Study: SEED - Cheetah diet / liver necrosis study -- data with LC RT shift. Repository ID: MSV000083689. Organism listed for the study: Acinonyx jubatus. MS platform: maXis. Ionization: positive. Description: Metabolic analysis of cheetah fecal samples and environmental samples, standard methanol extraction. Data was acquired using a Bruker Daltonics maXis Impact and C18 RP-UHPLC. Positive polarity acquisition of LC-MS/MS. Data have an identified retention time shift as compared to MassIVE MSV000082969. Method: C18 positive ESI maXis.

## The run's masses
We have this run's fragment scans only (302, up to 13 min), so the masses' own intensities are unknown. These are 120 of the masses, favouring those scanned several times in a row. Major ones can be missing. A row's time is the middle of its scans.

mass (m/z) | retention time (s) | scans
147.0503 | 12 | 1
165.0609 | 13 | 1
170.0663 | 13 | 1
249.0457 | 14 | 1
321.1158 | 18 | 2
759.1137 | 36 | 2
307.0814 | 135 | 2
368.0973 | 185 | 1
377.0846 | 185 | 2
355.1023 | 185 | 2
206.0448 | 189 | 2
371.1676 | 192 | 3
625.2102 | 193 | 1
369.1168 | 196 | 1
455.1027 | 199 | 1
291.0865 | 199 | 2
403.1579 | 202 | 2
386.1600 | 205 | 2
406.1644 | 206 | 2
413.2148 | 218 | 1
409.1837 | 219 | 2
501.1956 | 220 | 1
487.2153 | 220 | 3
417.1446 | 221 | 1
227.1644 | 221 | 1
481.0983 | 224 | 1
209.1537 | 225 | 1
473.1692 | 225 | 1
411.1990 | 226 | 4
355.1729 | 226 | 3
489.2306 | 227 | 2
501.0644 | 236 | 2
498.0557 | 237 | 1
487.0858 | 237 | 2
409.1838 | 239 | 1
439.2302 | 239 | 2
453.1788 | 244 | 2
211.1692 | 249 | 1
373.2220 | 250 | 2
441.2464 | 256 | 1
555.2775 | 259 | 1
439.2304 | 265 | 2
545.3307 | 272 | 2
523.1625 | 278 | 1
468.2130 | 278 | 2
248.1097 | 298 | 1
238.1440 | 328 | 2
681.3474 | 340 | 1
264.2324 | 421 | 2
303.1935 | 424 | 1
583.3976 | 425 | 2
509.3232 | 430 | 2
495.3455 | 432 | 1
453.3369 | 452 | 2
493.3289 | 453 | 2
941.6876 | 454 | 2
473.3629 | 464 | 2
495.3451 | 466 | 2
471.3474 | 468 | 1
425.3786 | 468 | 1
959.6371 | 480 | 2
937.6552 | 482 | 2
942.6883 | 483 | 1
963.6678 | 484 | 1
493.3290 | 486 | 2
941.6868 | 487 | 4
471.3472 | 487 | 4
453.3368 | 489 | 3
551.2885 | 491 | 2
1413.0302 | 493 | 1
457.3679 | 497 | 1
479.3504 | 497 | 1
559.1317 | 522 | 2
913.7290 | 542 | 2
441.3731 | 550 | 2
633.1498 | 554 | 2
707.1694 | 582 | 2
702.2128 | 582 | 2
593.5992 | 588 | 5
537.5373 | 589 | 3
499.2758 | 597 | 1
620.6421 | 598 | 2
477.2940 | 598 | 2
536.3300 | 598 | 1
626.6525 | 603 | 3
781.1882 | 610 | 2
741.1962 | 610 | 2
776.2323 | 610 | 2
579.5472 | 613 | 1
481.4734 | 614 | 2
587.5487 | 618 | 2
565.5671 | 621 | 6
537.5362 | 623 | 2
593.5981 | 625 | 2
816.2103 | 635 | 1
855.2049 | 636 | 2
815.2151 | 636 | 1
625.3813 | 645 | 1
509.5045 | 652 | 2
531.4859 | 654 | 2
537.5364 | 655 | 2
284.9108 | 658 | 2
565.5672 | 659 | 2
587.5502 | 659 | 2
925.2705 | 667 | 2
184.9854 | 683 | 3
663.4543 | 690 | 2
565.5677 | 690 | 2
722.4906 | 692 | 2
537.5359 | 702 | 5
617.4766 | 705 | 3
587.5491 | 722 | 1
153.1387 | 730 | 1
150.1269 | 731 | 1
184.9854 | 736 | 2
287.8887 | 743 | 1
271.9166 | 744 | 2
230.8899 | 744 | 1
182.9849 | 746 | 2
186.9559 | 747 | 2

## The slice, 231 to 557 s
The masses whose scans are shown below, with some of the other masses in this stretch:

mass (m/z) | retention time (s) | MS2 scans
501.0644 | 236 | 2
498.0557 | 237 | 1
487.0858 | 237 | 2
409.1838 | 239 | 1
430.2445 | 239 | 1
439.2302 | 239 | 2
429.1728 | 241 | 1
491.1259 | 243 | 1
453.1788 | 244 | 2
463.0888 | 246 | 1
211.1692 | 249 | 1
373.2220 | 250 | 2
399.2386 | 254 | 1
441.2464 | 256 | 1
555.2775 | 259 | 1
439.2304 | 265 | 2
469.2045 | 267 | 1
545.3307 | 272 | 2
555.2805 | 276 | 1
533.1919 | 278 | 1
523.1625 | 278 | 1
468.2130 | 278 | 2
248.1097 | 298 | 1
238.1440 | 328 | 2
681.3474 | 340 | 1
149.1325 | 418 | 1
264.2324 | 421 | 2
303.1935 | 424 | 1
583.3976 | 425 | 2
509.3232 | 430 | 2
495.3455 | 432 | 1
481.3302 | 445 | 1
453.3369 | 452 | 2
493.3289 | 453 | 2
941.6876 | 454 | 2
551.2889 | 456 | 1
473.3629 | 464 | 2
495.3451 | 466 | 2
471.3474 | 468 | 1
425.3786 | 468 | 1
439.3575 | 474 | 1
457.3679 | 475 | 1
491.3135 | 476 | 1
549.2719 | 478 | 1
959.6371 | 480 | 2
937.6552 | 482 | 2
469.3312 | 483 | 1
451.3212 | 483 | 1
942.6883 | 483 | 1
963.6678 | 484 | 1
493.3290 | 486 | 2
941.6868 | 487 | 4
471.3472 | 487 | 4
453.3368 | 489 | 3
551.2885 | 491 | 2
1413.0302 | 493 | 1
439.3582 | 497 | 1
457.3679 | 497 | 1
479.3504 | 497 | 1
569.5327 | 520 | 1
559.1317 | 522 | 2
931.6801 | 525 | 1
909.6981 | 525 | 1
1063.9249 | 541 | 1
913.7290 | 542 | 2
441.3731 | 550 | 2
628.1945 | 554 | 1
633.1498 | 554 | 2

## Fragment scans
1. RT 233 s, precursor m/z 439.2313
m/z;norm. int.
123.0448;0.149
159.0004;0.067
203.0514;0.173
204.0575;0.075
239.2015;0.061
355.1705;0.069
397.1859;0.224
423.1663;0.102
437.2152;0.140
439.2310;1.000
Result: Neutral losses: C3H6 to 397.1859. Low-mass fragments fit 123.0448 C7H7O2+.

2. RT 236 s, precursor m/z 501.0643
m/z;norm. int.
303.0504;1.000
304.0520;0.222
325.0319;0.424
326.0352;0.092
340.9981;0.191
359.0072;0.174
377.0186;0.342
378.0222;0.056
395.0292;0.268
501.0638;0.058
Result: [M+Na]+ of C21H18O13; a weak lead is Quercetin-3-O-glucuronide, O=C(O)C1OC(Oc2c(-c3ccc(O)c(O)c3)oc3cc(O)cc(O)c3c2=O)C(O)C(O)C1O or something close to it.
Possible structures for C21H18O13 [M+Na]+ (probability):
  Quercetin-3-O-glucuronide, O=C(O)C1OC(Oc2c(-c3ccc(O)c(O)c3)oc3cc(O)cc(O)c3c2=O)C(O)C(O)C1O (0.30)
  Hypolaetin 8-glucuronide, O=C(O)C1OC(Oc2c(O)cc(O)c3c(=O)cc(-c4ccc(O)c(O)c4)oc23)C(O)C(O)C1O (0.07)
  O=C(O)C1OC(Oc2cc3oc(-c4ccc(O)c(O)c4)cc(=O)c3c(O)c2O)C(O)C(O)C1O (0.05)
  other (0.58)
Fragment ions:
  303.0504: C15H11O7+ loss of C6H7NaO6
  325.0319: C15H10NaO7+ loss of C6H8O6
  501.0638: precursor

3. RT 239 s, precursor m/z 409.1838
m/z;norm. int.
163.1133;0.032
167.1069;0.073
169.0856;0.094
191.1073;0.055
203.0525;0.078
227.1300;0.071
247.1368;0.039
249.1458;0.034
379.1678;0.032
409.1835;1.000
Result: Tentative composition C19H30NaO8+.
Fragment ions:
  167.1069: C10H15O2+
  169.0856: C9H13O3+
  191.1073: C12H15O2+
  203.0525: C6H12NaO6+
  249.1458: C13H22NaO3+ loss of C6H8O5
  409.1835: precursor

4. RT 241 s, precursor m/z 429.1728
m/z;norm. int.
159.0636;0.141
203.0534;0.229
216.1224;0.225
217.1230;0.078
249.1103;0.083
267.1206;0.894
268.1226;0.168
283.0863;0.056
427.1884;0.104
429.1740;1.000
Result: Likely formula C18H30O10 ([M+Na]+, ion C18H30NaO10+).
Possible structures for C18H30O10 [M+Na]+ (probability):
  CC(CC=CCC(C)C(CC(=O)O)OC1OC(CO)C(O)C(O)C1O)C(=O)O (0.10)
  other (0.90)
Fragment ions:
  159.0636: C5H12NaO4+
  203.0534: C6H12NaO6+
  249.1103: C12H18NaO4+ loss of C6H12O6
  267.1206: C12H20NaO5+ loss of C6H10O5
  429.1740: precursor

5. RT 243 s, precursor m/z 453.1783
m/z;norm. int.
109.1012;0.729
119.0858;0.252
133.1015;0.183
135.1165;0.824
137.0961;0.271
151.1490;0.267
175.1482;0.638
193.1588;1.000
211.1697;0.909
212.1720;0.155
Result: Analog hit: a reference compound | CC1=C(CCC(C)OC2OC(CO)C(O)C(O)C2O)C(C)(C)CC(=O)C1 | [M+H]+ | delta +79.9568 | +O3S. (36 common, 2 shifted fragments) Formula C19H32O10S, [M+H]+.
Fragment ions:
  109.1012: C8H13+
  119.0858: C9H11+
  133.1015: C10H13+
  135.1165: C10H15+
  137.0961: C9H13O+
  151.1490: C11H19+
  175.1482: C13H19+
  193.1588: C13H21O+
  211.1697: C13H23O2+

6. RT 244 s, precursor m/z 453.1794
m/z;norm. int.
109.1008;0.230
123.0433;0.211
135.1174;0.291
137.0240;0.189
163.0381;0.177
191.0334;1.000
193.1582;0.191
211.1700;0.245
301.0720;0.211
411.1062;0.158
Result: Tentative composition C19H33O10S+.
Possible structures for C19H32O10S [M+H]+ (probability):
  CC1=CC(=O)CC(C)(C)C1CCC(C)OC1OC(COS(=O)(=O)O)C(O)C(O)C1O (0.20)
  other (0.80)
Fragment ions:
  109.1008: C8H13+
  123.0433: C7H7O2+
  135.1174: C10H15+
  137.0240: C7H5O3+
  163.0381: C9H7O3+
  191.0334: C10H7O4+
  193.1582: C13H21O+
  211.1700: C13H23O2+

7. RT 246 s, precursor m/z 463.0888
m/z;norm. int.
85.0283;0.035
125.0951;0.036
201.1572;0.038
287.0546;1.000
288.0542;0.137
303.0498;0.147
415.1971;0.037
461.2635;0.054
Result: The ion is C21H19O12+. Class: Flavonoids.
Possible structures (probability):
  O=C(O)C1OC(Oc2cc3c(O)cc(O)cc3[o+]c2-c2ccc(O)c(O)c2)C(O)C(O)C1O as [M]+ (0.10)
  O=C(O)C1OC(Oc2cc(O)c3cc(O)c(-c4ccc(O)c(O)c4)[o+]c3c2)C(O)C(O)C1O as [M]+ (0.05)
  Luteolin 7-glucuronide, O=C(O)C1OC(Oc2cc(O)c3c(=O)cc(-c4ccc(O)c(O)c4)oc3c2)C(O)C(O)C1O as [M+H]+ (0.04)
  other (0.81)
Fragment ions:
  287.0546: C15H11O6+ loss of C6H8O6
  303.0498: C15H11O7+ loss of C6H8O5

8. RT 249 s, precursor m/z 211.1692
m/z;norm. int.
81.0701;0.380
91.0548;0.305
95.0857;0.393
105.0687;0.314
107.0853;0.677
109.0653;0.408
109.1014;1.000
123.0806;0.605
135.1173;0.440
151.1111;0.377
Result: The ion is C13H23O2+.
Fragment ions:
  81.0701: C6H9+ loss of C7H14O2
  91.0548: C7H7+
  95.0857: C7H11+ loss of C6H12O2
  107.0853: C8H11+ loss of C5H12O2
  109.0653: C7H9O+ loss of C6H14O
  109.1014: C8H13+ loss of C5H10O2
  123.0806: C8H11O+ loss of C5H12O
  135.1173: C10H15+ loss of C3H8O2
  151.1111: C10H15O+ loss of C3H8O

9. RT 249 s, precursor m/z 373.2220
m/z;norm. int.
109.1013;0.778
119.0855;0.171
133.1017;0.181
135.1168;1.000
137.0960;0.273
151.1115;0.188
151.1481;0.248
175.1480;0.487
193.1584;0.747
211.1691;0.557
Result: Likely formula C19H32O7 ([M+H]+, ion C19H33O7+).
Possible structures for C19H32O7 [M+H]+ (probability):
  CC1=CC(=O)CC(C)(C)C1CCC(C)OC1OC(CO)C(O)C(O)C1O (0.12)
  other (0.88)
Fragment ions:
  109.1013: C8H13+
  119.0855: C9H11+
  133.1017: C10H13+
  135.1168: C10H15+
  137.0960: C9H13O+
  151.1115: C10H15O+
  151.1481: C11H19+
  175.1480: C13H19+ loss of C6H14O7
  193.1584: C13H21O+ loss of C6H12O6
  211.1691: C13H23O2+ loss of C6H10O5

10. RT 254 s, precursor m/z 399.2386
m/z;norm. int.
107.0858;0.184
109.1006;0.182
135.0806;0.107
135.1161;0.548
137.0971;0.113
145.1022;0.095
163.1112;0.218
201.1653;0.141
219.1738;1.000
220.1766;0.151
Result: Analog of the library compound (CC1=C(CCC(C)OC2OC(CO)C(O)C(O)C2O)C(C)(C)CC(=O)C1); mass difference +26.0157, +C2H2. 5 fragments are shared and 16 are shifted. Formula C21H34O7, [M+H]+. The formula is firmer than the structure.
Fragment ions:
  107.0858: C8H11+
  109.1006: C8H13+
  135.0806: C9H11O+
  135.1161: C10H15+
  137.0971: C9H13O+
  145.1022: C11H13+
  163.1112: C11H15O+
  219.1738: C15H23O+ loss of C6H12O6

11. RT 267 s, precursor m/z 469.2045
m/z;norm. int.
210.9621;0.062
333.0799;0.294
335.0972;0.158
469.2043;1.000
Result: The ion is C21H34NaO10+.
Fragment ions:
  335.0972: C13H19O10+ loss of C8H15Na
  469.2043: precursor

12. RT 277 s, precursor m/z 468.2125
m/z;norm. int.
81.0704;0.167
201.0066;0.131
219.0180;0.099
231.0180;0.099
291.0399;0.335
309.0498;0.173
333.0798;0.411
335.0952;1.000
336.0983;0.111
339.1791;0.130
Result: Low-mass fragments fit 81.0704 C6H9+.

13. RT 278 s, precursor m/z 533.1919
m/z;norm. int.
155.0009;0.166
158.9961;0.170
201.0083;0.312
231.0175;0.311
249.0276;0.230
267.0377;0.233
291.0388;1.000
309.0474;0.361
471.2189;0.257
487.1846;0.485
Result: Neutral losses: CH2O2 to 487.1846.

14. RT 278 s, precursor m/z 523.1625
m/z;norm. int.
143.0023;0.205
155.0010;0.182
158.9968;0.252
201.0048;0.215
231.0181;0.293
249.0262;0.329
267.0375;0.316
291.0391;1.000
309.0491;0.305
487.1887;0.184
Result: Not annotated.

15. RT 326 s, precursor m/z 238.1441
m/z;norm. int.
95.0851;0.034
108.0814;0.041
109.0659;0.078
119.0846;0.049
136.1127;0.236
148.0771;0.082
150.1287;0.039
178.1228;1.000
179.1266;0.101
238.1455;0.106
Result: Likely formula C13H19NO3 ([M+H]+, ion C13H20NO3+).
Fragment ions:
  108.0814: C7H10N+ loss of C6H10O3
  119.0846: C9H11+ loss of C4H9NO3
  136.1127: C9H14N+ loss of C4H6O3
  178.1228: C11H16NO+ loss of C2H4O2
  238.1455: precursor

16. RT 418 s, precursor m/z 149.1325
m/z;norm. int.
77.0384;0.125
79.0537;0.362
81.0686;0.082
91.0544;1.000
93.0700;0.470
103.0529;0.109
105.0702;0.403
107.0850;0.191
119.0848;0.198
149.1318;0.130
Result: The ion is C11H17+.
Fragment ions:
  77.0384: C6H5+ loss of C5H12
  79.0537: C6H7+ loss of C5H10
  91.0544: C7H7+ loss of C4H10
  93.0700: C7H9+ loss of C4H8
  105.0702: C8H9+ loss of C3H8
  107.0850: C8H11+ loss of C3H6
  119.0848: C9H11+ loss of C2H6
  149.1318: precursor

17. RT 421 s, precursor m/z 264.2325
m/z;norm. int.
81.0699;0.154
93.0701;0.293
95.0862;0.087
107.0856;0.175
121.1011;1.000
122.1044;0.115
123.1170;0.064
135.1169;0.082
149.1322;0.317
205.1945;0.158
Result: The ion is C17H30NO+. Class: Prenol lipids.
Fragment ions:
  81.0699: C6H9+ loss of C11H21NO
  93.0701: C7H9+ loss of C10H21NO
  95.0862: C7H11+ loss of C10H19NO
  107.0856: C8H11+ loss of C9H19NO
  121.1011: C9H13+ loss of C8H17NO
  123.1170: C9H15+ loss of C8H15NO
  135.1169: C10H15+ loss of C7H15NO
  149.1322: C11H17+ loss of C6H13NO
  205.1945: C15H25+ loss of C2H5NO

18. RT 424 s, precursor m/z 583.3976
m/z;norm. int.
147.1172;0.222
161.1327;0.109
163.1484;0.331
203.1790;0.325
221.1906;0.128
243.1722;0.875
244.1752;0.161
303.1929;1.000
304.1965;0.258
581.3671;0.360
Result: The ion is C34H56NaO6+.
Fragment ions:
  147.1172: C11H15+
  161.1327: C12H17+
  163.1484: C12H19+
  203.1790: C15H23+
  221.1906: C15H25O+
  243.1722: C15H24NaO+
  303.1929: C17H28NaO3+

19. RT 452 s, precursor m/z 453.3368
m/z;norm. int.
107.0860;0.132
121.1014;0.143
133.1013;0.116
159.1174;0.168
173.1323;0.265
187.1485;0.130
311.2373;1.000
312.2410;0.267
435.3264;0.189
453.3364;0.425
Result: The ion is C30H45O3+.
Fragment ions:
  107.0860: C8H11+
  121.1014: C9H13+
  133.1013: C10H13+
  159.1174: C12H15+
  173.1323: C13H17+
  187.1485: C14H19+
  311.2373: C22H31O+ loss of C8H14O2
  435.3264: C30H43O2+ loss of H2O
  453.3364: precursor

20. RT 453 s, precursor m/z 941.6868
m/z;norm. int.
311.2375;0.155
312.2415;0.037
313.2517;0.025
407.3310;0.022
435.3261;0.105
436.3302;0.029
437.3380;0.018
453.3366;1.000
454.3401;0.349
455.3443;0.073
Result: The ion is C60H93O8+.
Fragment ions:
  311.2375: C22H31O+
  435.3261: C30H43O2+
  453.3366: C30H45O3+

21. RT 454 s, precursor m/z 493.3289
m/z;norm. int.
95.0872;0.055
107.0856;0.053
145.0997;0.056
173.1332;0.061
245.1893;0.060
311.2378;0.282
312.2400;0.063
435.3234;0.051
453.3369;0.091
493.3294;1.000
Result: Likely formula C30H46O4 ([M+Na]+, ion C30H46NaO4+).
Fragment ions:
  107.0856: C8H11+
  173.1332: C13H17+
  245.1893: C17H25O+
  311.2378: C22H31O+ loss of C8H15NaO3
  453.3369: C30H45O3+ loss of HNaO
  493.3294: precursor

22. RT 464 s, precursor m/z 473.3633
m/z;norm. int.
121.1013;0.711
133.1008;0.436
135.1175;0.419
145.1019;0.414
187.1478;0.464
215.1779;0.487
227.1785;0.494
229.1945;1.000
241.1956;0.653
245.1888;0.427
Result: Likely formula C30H48O4 ([M+H]+, ion C30H49O4+).
Fragment ions:
  121.1013: C9H13+
  133.1008: C10H13+
  135.1175: C10H15+
  145.1019: C11H13+
  187.1478: C14H19+
  227.1785: C17H23+
  229.1945: C17H25+
  241.1956: C18H25+
  245.1888: C17H25O+

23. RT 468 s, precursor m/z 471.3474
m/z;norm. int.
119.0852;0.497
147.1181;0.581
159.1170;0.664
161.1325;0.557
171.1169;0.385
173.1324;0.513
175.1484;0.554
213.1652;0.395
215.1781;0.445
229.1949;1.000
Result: Likely formula C30H46O4 ([M+H]+, ion C30H47O4+).
Fragment ions:
  119.0852: C9H11+
  159.1170: C12H15+
  161.1325: C12H17+
  171.1169: C13H15+
  173.1324: C13H17+
  175.1484: C13H19+
  229.1949: C17H25+

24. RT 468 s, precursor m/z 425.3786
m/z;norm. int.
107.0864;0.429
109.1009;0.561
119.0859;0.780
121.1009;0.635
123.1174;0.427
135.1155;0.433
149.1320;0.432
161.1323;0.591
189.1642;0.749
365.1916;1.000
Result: The ion is C30H49O+. Class: Prenol lipids.
Possible structures (probability):
  Protopanaxadiol, CC(C)=CCCC(C)(O)C1CCC2(C)C1C(O)CC1C3(C)CCC(O)C(C)(C)C3CCC12C as [M+H-2H2O]+ (0.07)
  Lupenone, C=C(C)C1CCC2(C)CCC3(C)C(CCC4C5(C)CCC(=O)C(C)(C)C5CCC43C)C12 as [M+H]+ (0.05)
  other (0.88)
Fragment ions:
  107.0864: C8H11+
  109.1009: C8H13+
  119.0859: C9H11+
  121.1009: C9H13+
  123.1174: C9H15+
  149.1320: C11H17+
  161.1323: C12H17+
  189.1642: C14H21+

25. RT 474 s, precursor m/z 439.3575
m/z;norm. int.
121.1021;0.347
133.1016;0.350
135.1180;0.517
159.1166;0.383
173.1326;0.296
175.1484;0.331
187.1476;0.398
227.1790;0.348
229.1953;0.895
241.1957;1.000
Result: The ion is C30H47O2+.
Possible structures (probability):
  Trametenolic acid, CC(C)=CCCC(C(=O)O)C1CCC2(C)C3=C(CCC12C)C1(C)CCC(O)C(C)(C)C1CC3 as [M+H-H2O]+ (0.09)
  Astraeusin C, CC(C=O)=CC=CC(C)C1CCC2(C)C3=C(CCC12C)C1(C)CCC(O)C(C)(C)C1CC3 as [M+H]+ (0.07)
  other (0.84)
Fragment ions:
  121.1021: C9H13+
  133.1016: C10H13+
  159.1166: C12H15+
  173.1326: C13H17+
  175.1484: C13H19+
  187.1476: C14H19+
  227.1790: C17H23+
  229.1953: C17H25+
  241.1957: C18H25+ loss of C12H22O2

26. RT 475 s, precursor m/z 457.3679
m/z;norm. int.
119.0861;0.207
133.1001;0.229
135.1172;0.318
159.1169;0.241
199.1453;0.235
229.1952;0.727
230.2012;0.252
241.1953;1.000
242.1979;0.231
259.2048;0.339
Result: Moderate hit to Trametenolic acid, CC(C)=CCCC(C(=O)O)C1CCC2(C)C3=C(CCC12C)C1(C)CCC(O)C(C)(C)C1CC3; C30H48O3 as [M+H]+. The formula is firmer than the structure.
Fragment ions:
  119.0861: C9H11+
  135.1172: C10H15+
  159.1169: C12H15+
  229.1952: C17H25+
  241.1953: C18H25+

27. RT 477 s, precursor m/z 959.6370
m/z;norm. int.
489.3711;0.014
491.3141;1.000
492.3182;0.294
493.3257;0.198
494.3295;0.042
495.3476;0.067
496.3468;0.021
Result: Tentative composition C60H88NaO8+.

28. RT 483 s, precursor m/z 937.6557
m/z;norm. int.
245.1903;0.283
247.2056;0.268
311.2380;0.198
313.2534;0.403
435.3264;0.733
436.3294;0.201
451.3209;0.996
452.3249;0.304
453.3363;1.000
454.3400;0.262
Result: Tentative composition C60H89O8+.
Fragment ions:
  245.1903: C17H25O+
  247.2056: C17H27O+
  311.2380: C22H31O+
  313.2534: C22H33O+
  435.3264: C30H43O2+
  451.3209: C30H43O3+
  453.3363: C30H45O3+

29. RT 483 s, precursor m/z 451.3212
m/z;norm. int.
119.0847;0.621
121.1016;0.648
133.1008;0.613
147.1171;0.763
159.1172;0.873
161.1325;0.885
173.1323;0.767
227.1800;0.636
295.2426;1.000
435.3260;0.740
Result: Tentative composition C30H43O3+.
Fragment ions:
  119.0847: C9H11+
  121.1016: C9H13+
  133.1008: C10H13+
  147.1171: C11H15+
  159.1172: C12H15+
  161.1325: C12H17+
  173.1323: C13H17+
  227.1800: C17H23+
  295.2426: C22H31+ loss of C8H12O3

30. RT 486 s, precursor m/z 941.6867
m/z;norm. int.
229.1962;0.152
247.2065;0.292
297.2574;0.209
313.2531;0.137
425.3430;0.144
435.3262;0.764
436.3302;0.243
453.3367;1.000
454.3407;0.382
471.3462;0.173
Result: Tentative composition C60H93O8+.
Fragment ions:
  229.1962: C17H25+
  247.2065: C17H27O+
  297.2574: C22H33+
  313.2531: C22H33O+
  425.3430: C29H45O2+
  435.3262: C30H43O2+
  453.3367: C30H45O3+
  471.3462: C30H47O4+

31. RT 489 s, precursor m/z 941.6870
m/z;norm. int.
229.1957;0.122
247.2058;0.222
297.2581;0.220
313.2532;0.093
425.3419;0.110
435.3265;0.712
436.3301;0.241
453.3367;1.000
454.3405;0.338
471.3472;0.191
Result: Tentative composition C60H93O8+.
Fragment ions:
  229.1957: C17H25+
  247.2058: C17H27O+
  297.2581: C22H33+
  313.2532: C22H33O+
  425.3419: C29H45O2+
  435.3265: C30H43O2+
  453.3367: C30H45O3+
  471.3472: C30H47O4+

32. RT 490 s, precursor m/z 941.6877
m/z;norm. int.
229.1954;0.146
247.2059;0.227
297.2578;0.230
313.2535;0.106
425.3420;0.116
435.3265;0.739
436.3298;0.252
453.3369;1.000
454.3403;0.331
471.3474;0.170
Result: Tentative composition C60H93O8+.
Fragment ions:
  229.1954: C17H25+
  247.2059: C17H27O+
  297.2578: C22H33+
  313.2535: C22H33O+
  425.3420: C29H45O2+
  435.3265: C30H43O2+
  453.3369: C30H45O3+
  471.3474: C30H47O4+

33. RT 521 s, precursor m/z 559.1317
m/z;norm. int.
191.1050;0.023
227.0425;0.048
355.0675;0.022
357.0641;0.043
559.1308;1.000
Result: Reads as siloxane background ion. A better scan would help confirm this.

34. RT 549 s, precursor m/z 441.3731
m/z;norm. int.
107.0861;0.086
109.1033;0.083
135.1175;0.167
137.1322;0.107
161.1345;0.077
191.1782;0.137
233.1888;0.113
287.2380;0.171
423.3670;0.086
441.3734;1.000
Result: Tentative composition C30H49O2+. The call may need more than this one scan.
Fragment ions:
  107.0861: C8H11+
  135.1175: C10H15+
  137.1322: C10H17+
  233.1888: C16H25O+
  287.2380: C20H31O+ loss of C10H18O
  441.3734: precursor

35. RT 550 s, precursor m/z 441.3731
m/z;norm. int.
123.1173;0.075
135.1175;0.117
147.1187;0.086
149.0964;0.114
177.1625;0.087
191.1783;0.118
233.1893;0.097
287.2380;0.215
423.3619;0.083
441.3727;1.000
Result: [M+H]+ of C30H48O2, probably 11-oxo-alpha-amyrin, CC1CCC2(C)CCC3(C)C(=CC(=O)C4C5(C)CCC(O)C(C)(C)C5CCC43C)C2C1C.

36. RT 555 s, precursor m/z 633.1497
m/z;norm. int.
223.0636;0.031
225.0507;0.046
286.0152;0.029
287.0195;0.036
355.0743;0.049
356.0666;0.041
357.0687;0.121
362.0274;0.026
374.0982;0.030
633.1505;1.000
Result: Unassigned.

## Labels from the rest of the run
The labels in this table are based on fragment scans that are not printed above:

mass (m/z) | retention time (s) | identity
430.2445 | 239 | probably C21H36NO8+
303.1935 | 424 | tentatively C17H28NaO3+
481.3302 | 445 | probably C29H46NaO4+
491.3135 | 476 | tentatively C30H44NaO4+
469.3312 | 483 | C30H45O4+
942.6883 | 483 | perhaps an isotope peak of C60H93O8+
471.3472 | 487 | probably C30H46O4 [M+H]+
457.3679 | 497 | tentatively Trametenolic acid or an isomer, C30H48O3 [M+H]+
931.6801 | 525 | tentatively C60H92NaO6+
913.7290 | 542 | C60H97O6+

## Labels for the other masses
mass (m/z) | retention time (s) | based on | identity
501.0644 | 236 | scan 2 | tentatively Quercetin-3-O-glucuronide or an isomer, C21H18O13 [M+Na]+
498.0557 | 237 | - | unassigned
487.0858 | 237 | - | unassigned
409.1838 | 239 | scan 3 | tentatively C19H30NaO8+
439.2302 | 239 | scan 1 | unassigned
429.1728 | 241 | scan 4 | probably C18H30O10 [M+Na]+
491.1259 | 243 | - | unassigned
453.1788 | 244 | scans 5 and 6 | probably C19H32O10S [M+H]+
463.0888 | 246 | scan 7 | C21H19O12+
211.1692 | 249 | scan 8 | C13H23O2+
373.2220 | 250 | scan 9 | probably C19H32O7 [M+H]+
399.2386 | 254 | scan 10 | probably C21H34O7 [M+H]+
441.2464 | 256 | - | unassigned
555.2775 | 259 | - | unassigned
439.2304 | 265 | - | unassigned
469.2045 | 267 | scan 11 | C21H34NaO10+
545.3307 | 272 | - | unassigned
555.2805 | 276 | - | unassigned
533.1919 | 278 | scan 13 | unassigned
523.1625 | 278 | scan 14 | unassigned
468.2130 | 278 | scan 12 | unassigned
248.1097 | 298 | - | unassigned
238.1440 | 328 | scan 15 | probably C13H19NO3 [M+H]+
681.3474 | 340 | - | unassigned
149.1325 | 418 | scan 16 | C11H17+
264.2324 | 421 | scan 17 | C17H30NO+
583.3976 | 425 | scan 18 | C34H56NaO6+
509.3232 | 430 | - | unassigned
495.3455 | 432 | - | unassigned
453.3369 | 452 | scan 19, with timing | probably [M+H-H2O]+ of the molecule that gives 493.3289 (C30H46O4)
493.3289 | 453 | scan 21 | probably C30H46O4 [M+Na]+
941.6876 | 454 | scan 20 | C60H93O8+
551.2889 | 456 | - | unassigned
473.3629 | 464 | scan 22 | probably C30H48O4 [M+H]+
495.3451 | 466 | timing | probably [M+Na]+ of the molecule that gives 473.3629 (C30H48O4)
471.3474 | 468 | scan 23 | probably C30H46O4 [M+H]+
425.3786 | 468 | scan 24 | C30H49O+
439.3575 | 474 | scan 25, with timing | probably [M+H-H2O]+ of the molecule that gives 457.3679 (tentatively Trametenolic acid or an isomer)
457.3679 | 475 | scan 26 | tentatively Trametenolic acid or an isomer, C30H48O3 [M+H]+
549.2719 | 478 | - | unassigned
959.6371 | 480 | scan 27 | tentatively C60H88NaO8+
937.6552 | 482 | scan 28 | tentatively C60H89O8+
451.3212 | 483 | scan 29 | tentatively C30H43O3+
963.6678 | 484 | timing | probably [2M+Na]+ of the molecule that gives 471.3472 (C30H46O4)
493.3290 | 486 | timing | probably [M+Na]+ of the molecule that gives 471.3472 (C30H46O4)
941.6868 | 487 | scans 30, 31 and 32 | tentatively C60H93O8+
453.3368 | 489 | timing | probably [M+H-H2O]+ of the molecule that gives 471.3472 (C30H46O4)
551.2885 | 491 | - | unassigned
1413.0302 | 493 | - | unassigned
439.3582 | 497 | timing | probably [M+H-H2O]+ of the molecule that gives 457.3679 (tentatively Trametenolic acid or an isomer)
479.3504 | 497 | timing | probably [M+Na]+ of the molecule that gives 457.3679 (tentatively Trametenolic acid or an isomer)
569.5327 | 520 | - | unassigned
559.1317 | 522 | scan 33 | probably a siloxane background ion
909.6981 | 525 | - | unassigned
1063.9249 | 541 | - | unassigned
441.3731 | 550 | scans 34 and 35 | likely 11-oxo-alpha-amyrin, C30H48O2 [M+H]+
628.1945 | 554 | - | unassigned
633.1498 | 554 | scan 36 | unassigned

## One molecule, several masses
- At 453 s, 2 masses probably come from one molecule, C30H46O4: 493.3289 [M+Na]+ and 453.3369 [M+H-H2O]+.
- At 464 s, 2 masses probably come from one molecule, C30H48O4: 473.3629 [M+H]+ and 495.3451 [M+Na]+.
- At 475 s, 2 masses probably come from one molecule, tentatively Trametenolic acid or an isomer (C30H48O3): 457.3679 [M+H]+ and 439.3575 [M+H-H2O]+.
- At 487 s, 4 masses probably come from one molecule, C30H46O4: 471.3472 [M+H]+, 493.3290 [M+Na]+, 453.3368 [M+H-H2O]+ and 963.6678 [2M+Na]+.
- At 497 s, 3 masses probably come from one molecule, tentatively Trametenolic acid or an isomer (C30H48O3): 457.3679 [M+H]+, 479.3504 [M+Na]+ and 439.3582 [M+H-H2O]+.